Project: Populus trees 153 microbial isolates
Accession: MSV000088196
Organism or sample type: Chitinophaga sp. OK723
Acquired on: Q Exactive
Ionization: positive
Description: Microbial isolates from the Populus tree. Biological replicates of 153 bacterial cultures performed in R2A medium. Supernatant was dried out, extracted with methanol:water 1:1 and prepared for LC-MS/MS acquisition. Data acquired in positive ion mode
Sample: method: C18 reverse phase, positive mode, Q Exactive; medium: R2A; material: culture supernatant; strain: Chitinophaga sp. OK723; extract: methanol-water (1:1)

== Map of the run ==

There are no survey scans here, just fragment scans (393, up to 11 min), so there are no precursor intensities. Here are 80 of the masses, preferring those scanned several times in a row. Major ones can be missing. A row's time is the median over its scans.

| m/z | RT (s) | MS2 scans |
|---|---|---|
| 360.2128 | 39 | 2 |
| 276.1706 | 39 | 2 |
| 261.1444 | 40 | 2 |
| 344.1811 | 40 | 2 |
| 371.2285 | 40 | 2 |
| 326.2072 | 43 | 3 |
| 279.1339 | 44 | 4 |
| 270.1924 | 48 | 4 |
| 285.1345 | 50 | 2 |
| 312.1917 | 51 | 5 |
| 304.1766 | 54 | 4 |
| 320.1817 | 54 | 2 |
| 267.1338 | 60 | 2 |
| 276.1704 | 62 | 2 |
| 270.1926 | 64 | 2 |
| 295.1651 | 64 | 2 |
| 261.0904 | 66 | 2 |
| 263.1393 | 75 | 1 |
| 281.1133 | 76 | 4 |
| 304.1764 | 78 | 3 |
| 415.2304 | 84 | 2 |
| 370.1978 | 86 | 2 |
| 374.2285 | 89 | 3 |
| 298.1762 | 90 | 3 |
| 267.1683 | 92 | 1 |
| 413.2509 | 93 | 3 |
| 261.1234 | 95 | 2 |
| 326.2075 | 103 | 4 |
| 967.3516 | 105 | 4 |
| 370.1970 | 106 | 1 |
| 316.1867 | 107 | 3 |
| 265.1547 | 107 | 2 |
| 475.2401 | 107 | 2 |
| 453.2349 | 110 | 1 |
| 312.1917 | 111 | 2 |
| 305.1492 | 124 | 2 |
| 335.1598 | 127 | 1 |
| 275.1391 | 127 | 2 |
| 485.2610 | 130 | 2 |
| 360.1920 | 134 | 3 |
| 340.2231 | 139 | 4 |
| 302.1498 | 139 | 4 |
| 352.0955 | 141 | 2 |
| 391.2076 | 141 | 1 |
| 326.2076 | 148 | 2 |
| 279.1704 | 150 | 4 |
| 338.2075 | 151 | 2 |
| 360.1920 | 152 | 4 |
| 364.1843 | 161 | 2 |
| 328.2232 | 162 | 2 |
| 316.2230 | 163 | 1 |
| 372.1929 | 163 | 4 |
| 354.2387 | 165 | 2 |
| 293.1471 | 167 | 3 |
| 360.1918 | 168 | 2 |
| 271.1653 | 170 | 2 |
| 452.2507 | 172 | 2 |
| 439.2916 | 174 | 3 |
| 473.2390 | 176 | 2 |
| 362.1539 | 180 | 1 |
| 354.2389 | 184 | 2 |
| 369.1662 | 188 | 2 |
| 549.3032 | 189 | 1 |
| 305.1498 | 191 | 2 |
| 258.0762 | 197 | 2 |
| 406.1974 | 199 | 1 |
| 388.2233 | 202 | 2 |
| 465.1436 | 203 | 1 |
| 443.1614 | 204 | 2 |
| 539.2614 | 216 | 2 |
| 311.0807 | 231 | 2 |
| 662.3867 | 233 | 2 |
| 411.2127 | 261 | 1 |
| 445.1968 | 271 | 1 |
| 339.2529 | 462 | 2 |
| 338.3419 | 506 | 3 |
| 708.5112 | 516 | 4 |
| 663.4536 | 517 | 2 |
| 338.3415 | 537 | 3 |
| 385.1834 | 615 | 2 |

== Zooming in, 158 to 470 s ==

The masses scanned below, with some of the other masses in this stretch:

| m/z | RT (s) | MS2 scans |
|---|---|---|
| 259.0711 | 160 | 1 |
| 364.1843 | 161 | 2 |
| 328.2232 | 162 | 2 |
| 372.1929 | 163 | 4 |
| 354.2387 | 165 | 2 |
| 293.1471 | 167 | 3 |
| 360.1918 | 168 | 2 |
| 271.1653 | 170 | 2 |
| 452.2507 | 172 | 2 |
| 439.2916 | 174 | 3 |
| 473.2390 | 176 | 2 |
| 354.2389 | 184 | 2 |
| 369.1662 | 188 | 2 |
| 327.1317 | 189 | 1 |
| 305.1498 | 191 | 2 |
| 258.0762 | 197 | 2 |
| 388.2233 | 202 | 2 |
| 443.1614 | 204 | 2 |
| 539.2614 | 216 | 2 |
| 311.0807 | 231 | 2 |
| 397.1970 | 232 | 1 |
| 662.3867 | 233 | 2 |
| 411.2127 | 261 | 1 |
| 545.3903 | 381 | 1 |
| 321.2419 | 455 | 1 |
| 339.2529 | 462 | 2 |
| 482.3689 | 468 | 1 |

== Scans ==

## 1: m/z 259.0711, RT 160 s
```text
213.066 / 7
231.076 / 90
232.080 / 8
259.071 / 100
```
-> C13H11N2O4+; most likely C13H10N2O4 as [M+H]+. No structure assigned. Estimated probability 0.97.
Assigned peaks: 259.071 C13H11N2O4+ (precursor) | 231.076 C12H11N2O3+ | 213.066 C12H9N2O2+

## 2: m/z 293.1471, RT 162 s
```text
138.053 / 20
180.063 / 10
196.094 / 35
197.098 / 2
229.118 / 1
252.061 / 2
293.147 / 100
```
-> C13H22N2NaO4+; most likely C13H22N2O4 as [M+Na]+. No structure assigned. Estimated probability 0.91. Class: Carboxylic acids and derivatives. Another ion of the same compound would help confirm this.
Assigned peaks: 293.147 C13H22N2NaO4+ (precursor) | 229.118 C10H17N2O4+ | 196.094 C8H15NNaO3+ | 180.063 C7H11NNaO3+ | 138.053 C5H9NNaO2+

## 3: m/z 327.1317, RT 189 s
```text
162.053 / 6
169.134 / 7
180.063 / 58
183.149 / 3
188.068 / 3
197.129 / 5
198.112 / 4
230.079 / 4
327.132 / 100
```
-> C16H20N2NaO4+; most likely C16H20N2O4 as [M+Na]+. No structure assigned. Estimated probability 0.92.
Assigned peaks: 327.132 C16H20N2NaO4+ (precursor) | 230.079 C11H13NNaO3+ | 198.112 C10H16NO3+ | 197.129 C10H17N2O2+ | 188.068 C9H11NNaO2+ | 180.063 C7H11NNaO3+ | 169.134 C9H17N2O+ | 162.053 C7H9NNaO2+

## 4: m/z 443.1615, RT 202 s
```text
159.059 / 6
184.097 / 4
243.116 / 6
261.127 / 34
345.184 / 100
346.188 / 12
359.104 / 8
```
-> C16H32N2O8PS+; most likely C16H31N2O8PS as [M+H]+. No structure assigned. Estimated probability 0.93. Class: Carboxylic acids and derivatives.
Assigned peaks: 359.104 C11H24N2O7PS+ | 345.184 C16H29N2O4S+ | 261.127 C11H21N2O3S+ | 243.116 C11H19N2O2S+ | 184.097 C9H14NO3+ | 159.059 C6H11N2OS+
Ranked candidates for C16H31N2O8PS [M+H]+: CCCCC(=O)SCCNC(=O)CCNC(=O)C(O)C(C)(C)COP(=O)(O)O (in silico), p=0.13 | CC(C)CC(=O)SCCNC(=O)CCNC(=O)C(O)C(C)(C)COP(=O)(O)O (in silico), p=0.06 | none of these, p=0.81

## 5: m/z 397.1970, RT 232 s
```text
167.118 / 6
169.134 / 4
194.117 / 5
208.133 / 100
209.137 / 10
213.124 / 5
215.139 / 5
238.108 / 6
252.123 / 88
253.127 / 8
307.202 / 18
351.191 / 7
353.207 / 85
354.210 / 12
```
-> C19H29N2O7+; most likely C19H28N2O7 as [M+H]+. No structure assigned. Estimated probability 0.96.
Assigned peaks: 353.207 C18H29N2O5+ | 351.191 C18H27N2O5+ | 307.202 C17H27N2O3+ | 252.123 C13H18NO4+ | 238.108 C12H16NO4+ | 215.139 C10H19N2O3+ | 213.124 C10H17N2O3+ | 208.133 C12H18NO2+ | 194.117 C11H16NO2+ | 169.134 C9H17N2O+ | 167.118 C9H15N2O+

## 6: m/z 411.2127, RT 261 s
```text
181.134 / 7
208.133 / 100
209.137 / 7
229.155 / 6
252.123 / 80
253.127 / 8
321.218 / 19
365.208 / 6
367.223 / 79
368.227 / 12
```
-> C20H31N2O7+; most likely C20H30N2O7 as [M+H]+. No structure assigned. Estimated probability 0.96. Class: Carboxylic acids and derivatives.
Assigned peaks: 367.223 C19H31N2O5+ | 365.208 C19H29N2O5+ | 321.218 C18H29N2O3+ | 252.123 C13H18NO4+ | 229.155 C11H21N2O3+ | 208.133 C12H18NO2+ | 181.134 C10H17N2O+

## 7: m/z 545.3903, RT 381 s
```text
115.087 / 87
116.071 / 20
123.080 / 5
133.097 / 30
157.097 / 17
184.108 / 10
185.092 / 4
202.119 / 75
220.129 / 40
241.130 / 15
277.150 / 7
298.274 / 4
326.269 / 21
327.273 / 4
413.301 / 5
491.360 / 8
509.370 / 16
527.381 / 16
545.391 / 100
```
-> C27H53N4O7+; most likely C27H52N4O7 as [M+H]+. No structure assigned. Estimated probability 1.00.
Assigned peaks: 545.391 C27H53N4O7+ (precursor) | 527.381 C27H51N4O6+ | 509.370 C27H49N4O5+ | 491.360 C27H47N4O4+ | 413.301 C22H41N2O5+ | 326.269 C19H36NO3+ | 298.274 C18H36NO2+ | 277.150 C10H21N4O5+ | 241.130 C10H17N4O3+ | 220.129 C8H18N3O4+ | 202.119 C8H16N3O3+ | 185.092 C8H13N2O3+ | 184.108 C8H14N3O2+ | 157.097 C7H13N2O2+ | 133.097 C5H13N2O2+ | 123.080 C8H11O+ | 116.071 C5H10NO2+ | 115.087 C5H11N2O+
Ranked candidates for C27H52N4O7 [M+H]+: CC(C)CCCCCCCCCCCC(O)CC(=O)NCC(=O)NC(CO)C(=O)NC(CCCN)C(=O)O, p=0.16 | CCCCCCCCCCCCCCC(O)CC(=O)NCC(=O)NC(CO)C(=O)NC(CCCN)C(=O)O (in silico), p=0.11 | none of these, p=0.73

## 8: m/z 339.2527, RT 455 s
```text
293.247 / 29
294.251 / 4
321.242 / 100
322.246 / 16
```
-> C20H35O4+; most likely C20H34O4 as [M+H]+. No structure assigned. Estimated probability 0.98.
Assigned peaks: 321.242 C20H33O3+ | 293.247 C19H33O2+
Ranked candidates for C20H34O4 [M+H]+: 3-(1-hydroxydodecylidene)-6-propyloxane-2,4-dione, CCCCCCCCCCCC(O)=C1C(=O)CC(CCC)OC1=O, p=0.21 | CCCCCCCCCCCCCC(=O)C1=C(O)CCC(O)C1=O (in silico), p=0.13 | 3-(1-hydroxybutylidene)-6-undecyloxane-2,4-dione, CCCCCCCCCCCC1CC(=O)C(=C(O)CCC)C(=O)O1, p=0.07 | none of these, p=0.59

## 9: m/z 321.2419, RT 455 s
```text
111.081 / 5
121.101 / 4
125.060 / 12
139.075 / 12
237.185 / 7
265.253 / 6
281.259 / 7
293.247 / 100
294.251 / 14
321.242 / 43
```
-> Composition C20H33O3+; not identified further. Estimated probability 0.98.
Assigned peaks: 321.242 C20H33O3+ (precursor) | 293.247 C19H33O2+ | 265.253 C18H33O+ | 237.185 C15H25O2+ | 139.075 C8H11O2+ | 125.060 C7H9O2+ | 121.101 C9H13+ | 111.081 C7H11O+

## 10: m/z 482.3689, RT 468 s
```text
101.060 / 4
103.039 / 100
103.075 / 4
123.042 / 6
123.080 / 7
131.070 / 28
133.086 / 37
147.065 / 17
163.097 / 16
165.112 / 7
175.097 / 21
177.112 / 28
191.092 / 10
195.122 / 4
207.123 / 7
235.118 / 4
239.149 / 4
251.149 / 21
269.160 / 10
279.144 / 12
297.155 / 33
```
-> C24H52NO8+; most likely C24H48O8 as [M+NH4]+. No structure assigned. Estimated probability 0.98.
Assigned peaks: 297.155 C12H25O8+ | 269.160 C11H25O7+ | 251.149 C11H23O6+ | 239.149 C10H23O6+ | 235.118 C10H19O6+ | 207.123 C9H19O5+ | 195.122 C8H19O5+ | 191.092 C8H15O5+ | 177.112 C8H17O4+ | 175.097 C8H15O4+ | 165.112 C7H17O4+ | 163.097 C7H15O4+ | 147.065 C6H11O4+ | 133.086 C6H13O3+ | 131.070 C6H11O3+ | 123.080 C8H11O+ | 103.075 C5H11O2+ | 103.039 C4H7O3+ | 101.060 C5H9O2+

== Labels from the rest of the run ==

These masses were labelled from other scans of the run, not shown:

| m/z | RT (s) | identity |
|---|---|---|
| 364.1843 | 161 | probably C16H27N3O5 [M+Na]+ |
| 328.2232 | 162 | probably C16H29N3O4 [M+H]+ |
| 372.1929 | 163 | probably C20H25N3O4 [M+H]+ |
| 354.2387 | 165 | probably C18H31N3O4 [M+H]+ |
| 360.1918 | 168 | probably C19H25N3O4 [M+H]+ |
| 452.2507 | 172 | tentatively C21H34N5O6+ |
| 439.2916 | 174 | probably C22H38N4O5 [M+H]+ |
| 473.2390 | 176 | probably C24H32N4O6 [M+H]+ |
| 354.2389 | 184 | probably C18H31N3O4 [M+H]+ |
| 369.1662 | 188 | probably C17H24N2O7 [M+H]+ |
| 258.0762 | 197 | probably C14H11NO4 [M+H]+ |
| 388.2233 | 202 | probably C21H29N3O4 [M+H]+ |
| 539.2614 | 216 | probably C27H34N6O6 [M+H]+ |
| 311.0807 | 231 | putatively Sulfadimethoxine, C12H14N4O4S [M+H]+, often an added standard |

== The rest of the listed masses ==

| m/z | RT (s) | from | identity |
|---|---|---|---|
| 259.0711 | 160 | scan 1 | probably C13H10N2O4 [M+H]+ |
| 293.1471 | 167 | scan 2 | probably C13H22N2O4 [M+Na]+ |
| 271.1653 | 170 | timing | probably [M+H]+ of the molecule that gives 293.1471 (C13H22N2O4) |
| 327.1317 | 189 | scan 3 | probably C16H20N2O4 [M+Na]+ |
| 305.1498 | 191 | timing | probably [M+H]+ of the molecule that gives 327.1317 (C16H20N2O4) |
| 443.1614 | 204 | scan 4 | probably C16H31N2O8PS [M+H]+ |
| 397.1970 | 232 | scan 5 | probably C19H28N2O7 [M+H]+ |
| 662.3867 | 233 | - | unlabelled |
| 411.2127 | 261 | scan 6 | probably C20H30N2O7 [M+H]+ |
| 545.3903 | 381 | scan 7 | probably C27H52N4O7 [M+H]+ |
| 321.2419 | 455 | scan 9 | C20H33O3+ |
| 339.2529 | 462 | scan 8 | probably C20H34O4 [M+H]+ |
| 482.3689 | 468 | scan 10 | probably C24H48O8 [M+NH4]+ |

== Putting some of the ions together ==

- At 167 s, 2 masses probably come from one molecule, C13H22N2O4: 293.1471 [M+Na]+ and 271.1653 [M+H]+.
- At 189 s, 2 masses probably come from one molecule, C16H20N2O4: 327.1317 [M+Na]+ and 305.1498 [M+H]+.